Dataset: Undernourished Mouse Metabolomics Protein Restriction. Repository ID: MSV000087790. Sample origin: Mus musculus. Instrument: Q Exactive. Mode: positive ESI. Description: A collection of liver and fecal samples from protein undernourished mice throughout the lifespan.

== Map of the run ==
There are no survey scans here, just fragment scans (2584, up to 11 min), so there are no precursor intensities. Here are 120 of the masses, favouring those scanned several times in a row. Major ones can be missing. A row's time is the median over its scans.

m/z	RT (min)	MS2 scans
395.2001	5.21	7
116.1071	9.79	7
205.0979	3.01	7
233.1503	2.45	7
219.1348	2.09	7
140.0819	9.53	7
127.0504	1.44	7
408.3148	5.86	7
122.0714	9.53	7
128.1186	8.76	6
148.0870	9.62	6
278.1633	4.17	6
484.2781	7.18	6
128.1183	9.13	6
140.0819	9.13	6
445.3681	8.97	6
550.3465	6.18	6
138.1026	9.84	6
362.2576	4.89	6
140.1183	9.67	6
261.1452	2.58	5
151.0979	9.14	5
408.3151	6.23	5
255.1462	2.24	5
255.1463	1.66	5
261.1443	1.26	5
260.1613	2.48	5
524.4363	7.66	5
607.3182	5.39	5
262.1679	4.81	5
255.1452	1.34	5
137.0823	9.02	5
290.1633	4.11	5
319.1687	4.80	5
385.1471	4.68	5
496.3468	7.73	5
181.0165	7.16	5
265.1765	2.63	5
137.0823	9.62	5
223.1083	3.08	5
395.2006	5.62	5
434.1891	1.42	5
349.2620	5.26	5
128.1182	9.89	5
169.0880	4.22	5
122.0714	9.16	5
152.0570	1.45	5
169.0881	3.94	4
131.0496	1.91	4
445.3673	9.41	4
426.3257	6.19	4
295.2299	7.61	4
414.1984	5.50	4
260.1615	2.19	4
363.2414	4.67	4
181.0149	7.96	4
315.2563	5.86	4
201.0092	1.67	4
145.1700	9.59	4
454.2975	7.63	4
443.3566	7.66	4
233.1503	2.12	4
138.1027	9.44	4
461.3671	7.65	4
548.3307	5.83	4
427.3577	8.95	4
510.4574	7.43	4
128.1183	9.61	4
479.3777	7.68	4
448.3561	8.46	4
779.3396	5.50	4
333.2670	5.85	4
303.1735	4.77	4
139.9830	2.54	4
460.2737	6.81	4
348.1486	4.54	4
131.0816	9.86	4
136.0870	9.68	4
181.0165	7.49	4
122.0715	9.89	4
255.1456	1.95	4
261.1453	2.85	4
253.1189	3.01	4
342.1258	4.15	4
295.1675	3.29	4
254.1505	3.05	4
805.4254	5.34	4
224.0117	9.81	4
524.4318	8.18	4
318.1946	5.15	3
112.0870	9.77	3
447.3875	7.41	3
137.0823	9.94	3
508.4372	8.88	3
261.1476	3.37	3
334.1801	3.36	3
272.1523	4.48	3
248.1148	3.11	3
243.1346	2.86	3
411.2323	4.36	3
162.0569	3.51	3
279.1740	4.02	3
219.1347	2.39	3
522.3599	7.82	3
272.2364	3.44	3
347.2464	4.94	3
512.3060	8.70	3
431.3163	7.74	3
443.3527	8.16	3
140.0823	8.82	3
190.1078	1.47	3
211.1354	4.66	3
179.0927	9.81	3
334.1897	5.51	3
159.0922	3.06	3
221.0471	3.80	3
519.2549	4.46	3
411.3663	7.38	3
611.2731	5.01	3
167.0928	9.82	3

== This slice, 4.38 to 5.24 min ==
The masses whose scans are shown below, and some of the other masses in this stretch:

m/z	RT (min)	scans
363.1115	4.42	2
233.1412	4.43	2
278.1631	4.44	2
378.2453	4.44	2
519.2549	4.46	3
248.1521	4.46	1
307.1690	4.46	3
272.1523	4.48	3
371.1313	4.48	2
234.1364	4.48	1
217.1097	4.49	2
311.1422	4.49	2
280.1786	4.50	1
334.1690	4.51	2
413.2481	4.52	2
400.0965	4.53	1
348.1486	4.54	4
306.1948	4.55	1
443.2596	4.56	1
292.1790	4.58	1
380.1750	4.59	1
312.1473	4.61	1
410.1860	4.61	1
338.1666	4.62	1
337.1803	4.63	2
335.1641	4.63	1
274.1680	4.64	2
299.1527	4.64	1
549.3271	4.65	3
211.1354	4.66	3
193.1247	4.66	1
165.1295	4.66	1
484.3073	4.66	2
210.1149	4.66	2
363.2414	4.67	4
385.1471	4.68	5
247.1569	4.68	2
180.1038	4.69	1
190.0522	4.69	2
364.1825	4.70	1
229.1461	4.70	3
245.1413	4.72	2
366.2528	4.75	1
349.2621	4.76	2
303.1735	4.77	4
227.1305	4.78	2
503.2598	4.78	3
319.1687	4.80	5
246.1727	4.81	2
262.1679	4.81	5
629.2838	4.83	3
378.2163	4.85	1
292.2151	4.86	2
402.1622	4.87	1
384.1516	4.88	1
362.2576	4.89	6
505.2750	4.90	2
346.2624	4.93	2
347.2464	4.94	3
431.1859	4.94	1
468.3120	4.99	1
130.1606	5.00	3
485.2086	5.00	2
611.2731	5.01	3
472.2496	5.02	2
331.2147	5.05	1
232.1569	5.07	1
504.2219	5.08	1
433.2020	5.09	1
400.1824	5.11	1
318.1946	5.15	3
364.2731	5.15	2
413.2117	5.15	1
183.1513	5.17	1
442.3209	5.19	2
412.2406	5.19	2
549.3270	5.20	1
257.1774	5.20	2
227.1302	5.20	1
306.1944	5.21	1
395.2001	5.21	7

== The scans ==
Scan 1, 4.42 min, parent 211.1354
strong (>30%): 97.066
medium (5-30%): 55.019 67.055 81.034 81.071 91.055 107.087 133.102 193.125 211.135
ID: Ion formula C12H19O3+; adduct and structure open. A better scan would help confirm this. Estimated probability 0.97.
Peak formulas, by exact mass:
m/z 55.019 C3H3O+
m/z 67.055 C5H7+
m/z 81.034 C5H5O+
m/z 81.071 C6H9+
m/z 91.055 C7H7+
m/z 97.066 C6H9O+
m/z 107.087 C8H11+
m/z 133.102 C10H13+ (C2H6O3 lost)
m/z 193.125 C12H17O2+ (H2O lost)
m/z 211.135 C12H19O3+ (precursor)

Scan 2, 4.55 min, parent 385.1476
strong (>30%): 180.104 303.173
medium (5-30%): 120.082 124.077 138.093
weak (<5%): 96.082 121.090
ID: Ion formula probably C16H26NaO9+. Another ion of the same compound would help confirm this. Much of the strong signal is not assigned to this ion.

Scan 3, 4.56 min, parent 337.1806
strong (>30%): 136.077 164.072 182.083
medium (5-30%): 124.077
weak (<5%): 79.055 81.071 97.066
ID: Ion formula probably C17H25N2O5+. Another ion of the same compound would help confirm this. Estimated probability 0.60.
Peak formulas, by exact mass:
m/z 124.077 C7H10NO+
m/z 136.077 C8H10NO+
m/z 164.072 C9H10NO2+
m/z 182.083 C9H12NO3+

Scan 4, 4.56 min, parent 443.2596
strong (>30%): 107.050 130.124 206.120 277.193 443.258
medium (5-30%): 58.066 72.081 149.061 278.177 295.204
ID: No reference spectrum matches. Ranked ion formulas (unconfirmed): C22H39N2O5S+, score 0.10. Small ions: 72.081 C4H10N+, 58.066 C3H8N+.

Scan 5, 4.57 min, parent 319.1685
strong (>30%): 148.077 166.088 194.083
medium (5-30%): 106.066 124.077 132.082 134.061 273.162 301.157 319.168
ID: Ion formula probably C17H23N2O4+. A better scan would help confirm this. Estimated probability 0.61.
Peak formulas, by exact mass:
m/z 106.066 C7H8N+
m/z 124.077 C7H10NO+
m/z 132.082 C9H10N+
m/z 134.061 C8H8NO+
m/z 148.077 C9H10NO+
m/z 166.088 C9H12NO2+
m/z 194.083 C10H12NO3+
m/z 273.162 C16H21N2O2+ (CH2O2 lost)
m/z 301.157 C17H21N2O3+ (H2O lost)
m/z 319.168 C17H23N2O4+ (precursor)
Structure candidates for C17H22N2O4 [M+H]+, most likely first:
CCc1c(Cc2[nH]c(C(=O)O)c(C)c2CC)[nH]c(C(=O)O)c1C (0.13)
something else (0.87)

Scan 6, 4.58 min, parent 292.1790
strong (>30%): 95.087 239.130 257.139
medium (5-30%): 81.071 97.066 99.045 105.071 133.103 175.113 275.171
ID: Ion formula probably C13H26NO6+. A better scan would help confirm this. Estimated probability 0.71.
Peak formulas, by exact mass:
m/z 81.071 C6H9+
m/z 95.087 C7H11+
m/z 97.066 C6H9O+
m/z 99.045 C5H7O2+
m/z 105.071 C8H9+
m/z 133.103 C10H13+
m/z 175.113 C12H15O+
m/z 239.130 C13H19O4+ (2 H2O + NH3 lost)
m/z 257.139 C13H21O5+ (H2O + NH3 lost)

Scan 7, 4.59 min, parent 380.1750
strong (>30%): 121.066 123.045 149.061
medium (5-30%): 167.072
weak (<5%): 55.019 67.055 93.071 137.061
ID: Ion C19H26NO7+, likely [M+NH4]+ of C19H22O7; structure open. A better scan would help confirm this. Estimated probability 0.84.
Peak formulas, by exact mass:
m/z 93.071 C7H9+
m/z 121.066 C8H9O+
m/z 123.045 C7H7O2+
m/z 137.061 C8H9O2+
m/z 149.061 C9H9O2+
m/z 167.072 C9H11O3+

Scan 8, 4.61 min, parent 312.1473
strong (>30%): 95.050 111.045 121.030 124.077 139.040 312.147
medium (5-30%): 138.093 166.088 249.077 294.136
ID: Ion formula C15H22NO6+; adduct and structure open. A better scan would help confirm this. Estimated probability 0.91.
Peak formulas, by exact mass:
m/z 95.050 C6H7O+
m/z 111.045 C6H7O2+
m/z 121.030 C7H5O2+
m/z 124.077 C7H10NO+
m/z 138.093 C8H12NO+
m/z 139.040 C7H7O3+
m/z 166.088 C9H12NO2+
m/z 249.077 C13H13O5+
m/z 294.136 C15H20NO5+ (H2O lost)
m/z 312.147 C15H22NO6+ (precursor)

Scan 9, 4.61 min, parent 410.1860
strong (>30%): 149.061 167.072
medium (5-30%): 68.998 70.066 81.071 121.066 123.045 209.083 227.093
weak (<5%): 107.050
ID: Ion C20H28NO8+, likely [M+NH4]+ of C20H24O8; structure open. Estimated probability 0.84.
Peak formulas, by exact mass:
m/z 68.998 C3HO2+
m/z 81.071 C6H9+
m/z 107.050 C7H7O+
m/z 121.066 C8H9O+
m/z 123.045 C7H7O2+
m/z 149.061 C9H9O2+
m/z 167.072 C9H11O3+
m/z 209.083 C11H13O4+
m/z 227.093 C11H15O5+

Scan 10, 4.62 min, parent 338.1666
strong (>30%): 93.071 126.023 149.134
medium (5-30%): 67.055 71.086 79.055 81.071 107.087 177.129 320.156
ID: Ion C14H28NO6S+, likely [M+H]+ of C14H27NO6S; structure open. Estimated probability 0.73.
Peak formulas, by exact mass:
m/z 67.055 C5H7+
m/z 71.086 C5H11+
m/z 79.055 C6H7+
m/z 81.071 C6H9+
m/z 93.071 C7H9+
m/z 107.087 C8H11+
m/z 126.023 C2H8NO3S+
m/z 149.134 C11H17+
m/z 320.156 C14H26NO5S+ (H2O lost)

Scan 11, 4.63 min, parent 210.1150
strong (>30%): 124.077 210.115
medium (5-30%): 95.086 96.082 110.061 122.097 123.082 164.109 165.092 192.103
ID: Ion formula probably C11H16NO3+. A better scan would help confirm this. Estimated probability 0.86.
Peak formulas, by exact mass:
m/z 95.086 C7H11+
m/z 96.082 C6H10N+
m/z 110.061 C6H8NO+
m/z 122.097 C8H12N+ (C3H4O3 lost)
m/z 123.082 C8H11O+ (C3H5NO2 lost)
m/z 124.077 C7H10NO+ (C4H6O2 lost)
m/z 164.109 C10H14NO+ (CH2O2 lost)
m/z 165.092 C10H13O2+ (CH3NO lost)
m/z 192.103 C11H14NO2+ (H2O lost)
m/z 210.115 C11H16NO3+ (precursor)

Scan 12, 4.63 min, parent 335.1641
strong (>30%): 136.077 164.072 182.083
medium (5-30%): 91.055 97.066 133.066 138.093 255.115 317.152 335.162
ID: Ion C17H23N2O5+, likely [M+H]+ of C17H22N2O5; structure open. A better scan would help confirm this. Estimated probability 0.85.
Peak formulas, by exact mass:
m/z 91.055 C7H7+
m/z 97.066 C6H9O+
m/z 133.066 C9H9O+
m/z 136.077 C8H10NO+
m/z 138.093 C8H12NO+
m/z 164.072 C9H10NO2+
m/z 182.083 C9H12NO3+
m/z 255.115 C15H15N2O2+
m/z 317.152 C17H21N2O4+ (H2O lost)
m/z 335.162 C17H23N2O5+ (precursor)

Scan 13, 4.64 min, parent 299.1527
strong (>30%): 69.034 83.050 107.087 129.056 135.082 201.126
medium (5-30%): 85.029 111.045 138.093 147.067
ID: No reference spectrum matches. Ranked ion formulas (unconfirmed): C15H24ClN2O2+, score 0.25; C14H24N2O3P+, score 0.17. Small ions: 107.087 C8H11+, 85.029 C4H5O2+.

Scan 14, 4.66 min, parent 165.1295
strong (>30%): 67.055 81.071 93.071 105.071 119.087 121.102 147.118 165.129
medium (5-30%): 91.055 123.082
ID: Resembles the [M+H]+ spectrum of Perillaldehyde (C=C(C)C1CC=C(C=O)CC1, m/z 151.1117); the precursor differs by +CH2. (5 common, 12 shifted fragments) That gives C11H16O ([M+H]+). Suggests one more CH2 (methylated form or homolog). Treat the relationship as a lead only.
Peak formulas, by exact mass:
m/z 67.055 C5H7+ (C6H10O lost)
m/z 81.071 C6H9+ (C5H8O lost)
m/z 91.055 C7H7+ (C4H10O lost)
m/z 93.071 C7H9+ (C4H8O lost)
m/z 105.071 C8H9+ (C3H8O lost)
m/z 119.087 C9H11+ (C2H6O lost)
m/z 121.102 C9H13+ (C2H4O lost)
m/z 123.082 C8H11O+ (C3H6 lost)
m/z 147.118 C11H15+ (H2O lost)
m/z 165.129 C11H17O+ (precursor)

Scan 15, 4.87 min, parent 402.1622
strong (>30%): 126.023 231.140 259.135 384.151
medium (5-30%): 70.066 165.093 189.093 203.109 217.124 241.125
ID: Ion formula probably C18H28NO7S+. Another ion of the same compound would help confirm this. Estimated probability 0.60.
Peak formulas, by exact mass:
m/z 70.066 C4H8N+
m/z 126.023 C2H8NO3S+
m/z 384.151 C18H26NO6S+ (H2O lost)

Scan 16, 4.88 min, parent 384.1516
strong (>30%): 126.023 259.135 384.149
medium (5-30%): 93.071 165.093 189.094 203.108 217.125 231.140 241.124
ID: Ion C18H26NO6S+, likely [M+H]+ of C18H25NO6S; structure open. Estimated probability 0.82.
Peak formulas, by exact mass:
m/z 93.071 C7H9+
m/z 126.023 C2H8NO3S+
m/z 165.093 C10H13O2+
m/z 384.149 C18H26NO6S+ (precursor)

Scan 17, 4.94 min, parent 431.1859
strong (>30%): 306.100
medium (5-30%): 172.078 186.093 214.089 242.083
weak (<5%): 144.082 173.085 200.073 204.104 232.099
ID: Ion formula probably C22H27N2O7+. A better scan would help confirm this. Estimated probability 0.82.
Peak formulas, by exact mass:
m/z 144.082 C10H10N+
m/z 172.078 C11H10NO+
m/z 186.093 C12H12NO+
m/z 200.073 C12H10NO2+
m/z 204.104 C12H14NO2+
m/z 214.089 C13H12NO2+
m/z 242.083 C14H12NO3+
m/z 306.100 C15H16NO6+

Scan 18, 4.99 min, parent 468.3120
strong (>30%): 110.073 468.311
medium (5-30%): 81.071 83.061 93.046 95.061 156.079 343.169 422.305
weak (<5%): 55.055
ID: Ion C24H42N3O6+, likely [M+H]+ of C24H41N3O6; structure open. Estimated probability 0.90.
Peak formulas, by exact mass:
m/z 55.055 C4H7+
m/z 81.071 C6H9+
m/z 83.061 C4H7N2+
m/z 93.046 C5H5N2+
m/z 95.061 C5H7N2+
m/z 110.073 C5H8N3+
m/z 422.305 C23H40N3O4+ (CH2O2 lost)
m/z 468.311 C24H42N3O6+ (precursor)

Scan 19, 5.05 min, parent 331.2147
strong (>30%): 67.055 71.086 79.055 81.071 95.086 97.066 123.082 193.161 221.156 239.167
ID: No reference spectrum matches. Ranked ion formulas (unconfirmed): C17H31O6+, score 0.73. If right, neutral C17H30O6, [M+H]+. Under C17H31O6+: fragment formulas: 239.167 C14H23O3+, 221.156 C14H21O2+, 193.161 C13H21O+, 123.082 C8H11O+, 97.066 C6H9O+, 95.086 C7H11+, 81.071 C6H9+, 79.055 C6H7+, 71.086 C5H11+, 67.055 C5H7+.

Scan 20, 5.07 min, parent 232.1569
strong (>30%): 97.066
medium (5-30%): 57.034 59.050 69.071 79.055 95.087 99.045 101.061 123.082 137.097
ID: Ion C11H22NO4+, likely [M+NH4]+ of C11H18O4; structure open. A better scan would help confirm this. Estimated probability 0.73.
Peak formulas, by exact mass:
m/z 57.034 C3H5O+
m/z 59.050 C3H7O+
m/z 69.071 C5H9+
m/z 79.055 C6H7+
m/z 95.087 C7H11+
m/z 97.066 C6H9O+
m/z 99.045 C5H7O2+
m/z 101.061 C5H9O2+
m/z 123.082 C8H11O+
m/z 137.097 C9H13O+

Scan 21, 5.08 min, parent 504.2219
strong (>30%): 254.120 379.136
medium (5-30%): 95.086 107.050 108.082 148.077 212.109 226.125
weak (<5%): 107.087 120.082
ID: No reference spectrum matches. Ranked ion formulas (unconfirmed): C26H34NO9+, score 0.11. Small ions: 108.082 C7H10N+, 95.086 C7H11+.

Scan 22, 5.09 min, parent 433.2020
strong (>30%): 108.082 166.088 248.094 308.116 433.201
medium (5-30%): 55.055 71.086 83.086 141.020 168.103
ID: Ion formula probably C22H29N2O7+. A better scan would help confirm this. Estimated probability 0.88.
Peak formulas, by exact mass:
m/z 55.055 C4H7+
m/z 71.086 C5H11+
m/z 83.086 C6H11+
m/z 108.082 C7H10N+
m/z 141.020 C6H5O4+
m/z 166.088 C9H12NO2+
m/z 168.103 C9H14NO2+
m/z 248.094 C13H14NO4+
m/z 308.116 C15H18NO6+
m/z 433.201 C22H29N2O7+ (precursor)

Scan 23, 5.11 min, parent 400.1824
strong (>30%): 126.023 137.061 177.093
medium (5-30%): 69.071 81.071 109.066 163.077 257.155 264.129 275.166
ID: Ion C19H30NO6S+, likely [M+H]+ of C19H29NO6S; structure open. A better scan would help confirm this. Estimated probability 0.78.
Peak formulas, by exact mass:
m/z 69.071 C5H9+
m/z 81.071 C6H9+
m/z 109.066 C7H9O+
m/z 126.023 C2H8NO3S+
m/z 137.061 C8H9O2+
m/z 163.077 C10H11O2+
m/z 264.129 C11H22NO4S+
Structure candidates for C19H29NO6S [M+H]+, most likely first:
Cc1cc(O)cc2c1OC(C)(CCCC(C)C(=O)NCCS(=O)(=O)O)CC2 (in silico) (0.12)
something else (0.88)

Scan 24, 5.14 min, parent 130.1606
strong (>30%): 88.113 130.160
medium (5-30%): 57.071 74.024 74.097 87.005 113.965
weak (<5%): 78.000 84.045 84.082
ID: Ion formula C8H20N+; adduct and structure open. Estimated probability 0.96. Likely class: Organonitrogen compounds. A better scan would help confirm this.
Peak formulas, by exact mass:
m/z 57.071 C4H9+ (C4H11N lost)
m/z 74.097 C4H12N+ (C4H8 lost)
m/z 88.113 C5H14N+ (C3H6 lost)
m/z 130.160 C8H20N+ (precursor)

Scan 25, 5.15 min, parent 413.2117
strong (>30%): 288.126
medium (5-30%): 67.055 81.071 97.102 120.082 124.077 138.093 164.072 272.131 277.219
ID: Ion formula probably C23H29N2O5+. A better scan would help confirm this. Estimated probability 0.72.
Peak formulas, by exact mass:
m/z 67.055 C5H7+
m/z 81.071 C6H9+
m/z 97.102 C7H13+
m/z 120.082 C8H10N+
m/z 124.077 C7H10NO+
m/z 138.093 C8H12NO+
m/z 164.072 C9H10NO2+
m/z 272.131 C16H18NO3+
m/z 288.126 C16H18NO4+

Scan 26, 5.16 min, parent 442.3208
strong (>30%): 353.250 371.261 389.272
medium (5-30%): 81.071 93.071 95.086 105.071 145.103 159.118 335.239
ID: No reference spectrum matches. Ranked ion formulas (unconfirmed): C24H44NO6+, score 0.10. Small ions: 95.086 C7H11+, 93.071 C7H9+, 81.071 C6H9+.

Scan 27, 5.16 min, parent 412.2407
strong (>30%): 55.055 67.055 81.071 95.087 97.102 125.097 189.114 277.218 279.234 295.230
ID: Ion C18H38NO7S+, likely [M+NH4]+ of C18H34O7S; structure open. Estimated probability 0.84.
Peak formulas, by exact mass:
m/z 55.055 C4H7+
m/z 67.055 C5H7+
m/z 81.071 C6H9+
m/z 95.087 C7H11+
m/z 97.102 C7H13+
m/z 125.097 C8H13O+
m/z 189.114 C9H17O4+
m/z 277.218 C15H33O2S+

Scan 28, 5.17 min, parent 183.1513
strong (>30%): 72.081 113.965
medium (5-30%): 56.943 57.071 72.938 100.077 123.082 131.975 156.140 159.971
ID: Ion C10H19N2O+, likely [M+H]+ of C10H18N2O; structure open. A better scan would help confirm this. Estimated probability 0.85.
Peak formulas, by exact mass:
m/z 57.071 C4H9+
m/z 72.081 C4H10N+
m/z 100.077 C5H10NO+ (C5H9N lost)
m/z 123.082 C8H11O+ (C2H8N2 lost)
m/z 156.140 C9H18NO+ (HCN lost)

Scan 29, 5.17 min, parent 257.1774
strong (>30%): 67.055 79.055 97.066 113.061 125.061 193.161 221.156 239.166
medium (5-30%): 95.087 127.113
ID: Ion C14H25O4+, likely [M+H]+ of C14H24O4; structure open. A better scan would help confirm this. Estimated probability 0.87.
Peak formulas, by exact mass:
m/z 67.055 C5H7+
m/z 79.055 C6H7+
m/z 95.087 C7H11+
m/z 97.066 C6H9O+
m/z 113.061 C6H9O2+
m/z 125.061 C7H9O2+
m/z 127.113 C8H15O+
m/z 193.161 C13H21O+ (CH2O2 + H2O lost)
m/z 221.156 C14H21O2+ (2 H2O lost)
m/z 239.166 C14H23O3+ (H2O lost)

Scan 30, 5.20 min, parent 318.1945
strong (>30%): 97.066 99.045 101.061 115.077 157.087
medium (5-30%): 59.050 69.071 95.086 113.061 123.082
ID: Ion C15H28NO6+, likely [M+NH4]+ of C15H24O6; structure open. A better scan would help confirm this. Estimated probability 0.84.
Peak formulas, by exact mass:
m/z 59.050 C3H7O+
m/z 69.071 C5H9+
m/z 95.086 C7H11+
m/z 97.066 C6H9O+
m/z 99.045 C5H7O2+
m/z 101.061 C5H9O2+
m/z 113.061 C6H9O2+
m/z 115.077 C6H11O2+
m/z 123.082 C8H11O+
m/z 157.087 C8H13O3+

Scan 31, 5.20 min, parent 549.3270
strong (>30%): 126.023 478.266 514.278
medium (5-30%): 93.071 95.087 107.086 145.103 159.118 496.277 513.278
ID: Tentatively CC(CC(O)C(=O)NCCS(=O)(=O)O)C1CCC2C3C(O)CC4CC(O)CCC4(C)C3CC(O)C12C or a related isomer (C26H45NO8S, [M+NH4]+). Estimated probability 0.51.
Peak formulas, by exact mass:
m/z 93.071 C7H9+
m/z 95.087 C7H11+
m/z 107.086 C8H11+
m/z 126.023 C2H8NO3S+
m/z 159.118 C12H15+
m/z 478.266 C26H40NO5S+
m/z 496.277 C26H42NO6S+ (2 H2O + NH3 lost)
m/z 514.278 C26H44NO7S+ (H2O + NH3 lost)
Structure candidates for C26H45NO8S [M+NH4]+, most likely first:
CC(CC(O)C(=O)NCCS(=O)(=O)O)C1CCC2C3C(O)CC4CC(O)CCC4(C)C3CC(O)C12C (0.25)
CC(CC(O)C(=O)NCCS(=O)(=O)O)C1CC(O)C2C3C(O)CC4CC(O)CCC4(C)C3CCC12C (0.07)
something else (0.68)

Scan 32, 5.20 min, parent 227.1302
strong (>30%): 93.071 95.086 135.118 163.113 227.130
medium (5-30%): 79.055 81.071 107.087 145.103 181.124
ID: Ion C12H19O4+, likely [M+H]+ of C12H18O4; structure open. A better scan would help confirm this. Estimated probability 0.85.
Peak formulas, by exact mass:
m/z 79.055 C6H7+
m/z 81.071 C6H9+
m/z 93.071 C7H9+
m/z 95.086 C7H11+
m/z 107.087 C8H11+
m/z 135.118 C10H15+ (C2H4O4 lost)
m/z 145.103 C11H13+
m/z 163.113 C11H15O+ (CH2O2 + H2O lost)
m/z 181.124 C11H17O2+ (CH2O2 lost)
m/z 227.130 C12H19O4+ (precursor)

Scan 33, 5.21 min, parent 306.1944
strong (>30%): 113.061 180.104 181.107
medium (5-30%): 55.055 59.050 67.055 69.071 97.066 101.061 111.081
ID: Ion formula probably C14H28NO6+. A better scan would help confirm this. Estimated probability 0.53.
Peak formulas, by exact mass:
m/z 55.055 C4H7+
m/z 59.050 C3H7O+
m/z 67.055 C5H7+
m/z 69.071 C5H9+
m/z 97.066 C6H9O+
m/z 101.061 C5H9O2+
m/z 111.081 C7H11O+
m/z 113.061 C6H9O2+
m/z 181.107 C7H17O5+

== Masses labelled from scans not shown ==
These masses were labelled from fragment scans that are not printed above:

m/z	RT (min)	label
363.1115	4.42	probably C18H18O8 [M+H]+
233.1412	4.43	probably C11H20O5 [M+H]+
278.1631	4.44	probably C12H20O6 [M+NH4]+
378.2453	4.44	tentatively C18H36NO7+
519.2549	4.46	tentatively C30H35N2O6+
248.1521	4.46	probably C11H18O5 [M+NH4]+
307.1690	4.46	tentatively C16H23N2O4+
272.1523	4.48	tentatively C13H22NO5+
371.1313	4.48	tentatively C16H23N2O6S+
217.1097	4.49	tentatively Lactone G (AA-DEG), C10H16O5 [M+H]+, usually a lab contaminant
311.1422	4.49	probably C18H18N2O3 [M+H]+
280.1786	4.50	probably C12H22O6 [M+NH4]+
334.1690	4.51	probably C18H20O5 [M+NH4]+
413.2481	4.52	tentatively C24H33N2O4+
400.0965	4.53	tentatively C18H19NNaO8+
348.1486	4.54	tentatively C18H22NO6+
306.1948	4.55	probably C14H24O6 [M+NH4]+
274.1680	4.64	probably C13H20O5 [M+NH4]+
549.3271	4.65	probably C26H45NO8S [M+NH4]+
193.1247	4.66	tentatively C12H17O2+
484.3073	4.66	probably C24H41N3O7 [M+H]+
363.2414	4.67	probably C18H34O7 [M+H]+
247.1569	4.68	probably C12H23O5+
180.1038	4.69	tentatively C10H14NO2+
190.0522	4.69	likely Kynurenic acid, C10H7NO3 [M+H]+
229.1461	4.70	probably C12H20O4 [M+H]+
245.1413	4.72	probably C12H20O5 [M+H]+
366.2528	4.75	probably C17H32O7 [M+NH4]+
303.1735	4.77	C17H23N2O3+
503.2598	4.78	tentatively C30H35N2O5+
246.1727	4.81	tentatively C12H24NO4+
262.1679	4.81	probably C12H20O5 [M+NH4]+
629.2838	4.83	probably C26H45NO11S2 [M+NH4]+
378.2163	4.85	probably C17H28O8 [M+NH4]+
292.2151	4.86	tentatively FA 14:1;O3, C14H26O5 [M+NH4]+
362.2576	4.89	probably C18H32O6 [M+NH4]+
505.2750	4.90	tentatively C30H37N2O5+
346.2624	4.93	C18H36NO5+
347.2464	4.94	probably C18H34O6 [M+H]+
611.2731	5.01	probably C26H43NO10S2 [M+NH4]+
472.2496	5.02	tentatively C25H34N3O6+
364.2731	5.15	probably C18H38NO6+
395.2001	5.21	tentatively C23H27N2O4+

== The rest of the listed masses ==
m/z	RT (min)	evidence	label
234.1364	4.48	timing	probably [M+NH4]+ of the molecule that gives 217.1097 (tentatively Lactone G (AA-DEG)), usually a lab contaminant
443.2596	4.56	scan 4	unknown
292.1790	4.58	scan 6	tentatively C13H26NO6+
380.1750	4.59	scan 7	probably C19H22O7 [M+NH4]+
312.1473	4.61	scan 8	probably C15H22NO6+
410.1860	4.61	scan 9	probably C20H24O8 [M+NH4]+
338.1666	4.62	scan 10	probably C14H27NO6S [M+H]+
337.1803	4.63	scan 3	tentatively C17H25N2O5+
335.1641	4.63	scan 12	probably C17H22N2O5 [M+H]+
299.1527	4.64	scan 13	unknown
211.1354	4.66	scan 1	probably C12H19O3+
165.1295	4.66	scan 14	probably C11H16O [M+H]+
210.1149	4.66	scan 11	tentatively C11H16NO3+
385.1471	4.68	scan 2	tentatively C16H26NaO9+ (the spectrum may be mixed)
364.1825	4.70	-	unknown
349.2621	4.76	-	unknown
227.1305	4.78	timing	probably [M+H-H2O]+ of the molecule that gives 245.1413 (C12H20O5)
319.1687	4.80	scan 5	tentatively C17H23N2O4+
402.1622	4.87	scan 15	tentatively C18H28NO7S+
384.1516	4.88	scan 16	probably C18H25NO6S [M+H]+
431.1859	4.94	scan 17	tentatively C22H27N2O7+
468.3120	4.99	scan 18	probably C24H41N3O6 [M+H]+
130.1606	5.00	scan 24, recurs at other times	probably C8H20N+ (perhaps background, or a peak's tail)
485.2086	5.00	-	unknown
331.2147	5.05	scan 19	unknown
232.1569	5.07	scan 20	probably C11H18O4 [M+NH4]+
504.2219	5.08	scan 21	unknown
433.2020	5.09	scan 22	tentatively C22H29N2O7+
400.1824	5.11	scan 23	probably C19H29NO6S [M+H]+
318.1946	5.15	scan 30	probably C15H24O6 [M+NH4]+
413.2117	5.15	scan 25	tentatively C23H29N2O5+
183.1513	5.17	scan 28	probably C10H18N2O [M+H]+
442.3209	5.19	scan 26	unknown
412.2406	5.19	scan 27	probably C18H34O7S [M+NH4]+
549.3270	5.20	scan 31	tentatively CC(CC(O)C(=O)NCCS(=O)(=O)O)C1CCC2C3C(O)CC4CC(O)CCC4(C)C3CC(O)C12C or an isomer, C26H45NO8S [M+NH4]+
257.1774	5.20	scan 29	probably C14H24O4 [M+H]+
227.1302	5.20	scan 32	probably C12H18O4 [M+H]+
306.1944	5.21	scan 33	tentatively C14H28NO6+

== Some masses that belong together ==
- At 4.49 min, 2 masses probably come from one molecule, tentatively Lactone G (AA-DEG) (C10H16O5), usually a lab contaminant: 217.1097 [M+H]+ and 234.1364 [M+NH4]+.
- At 4.72 min, 2 masses probably come from one molecule, C12H20O5: 245.1413 [M+H]+ and 227.1305 [M+H-H2O]+.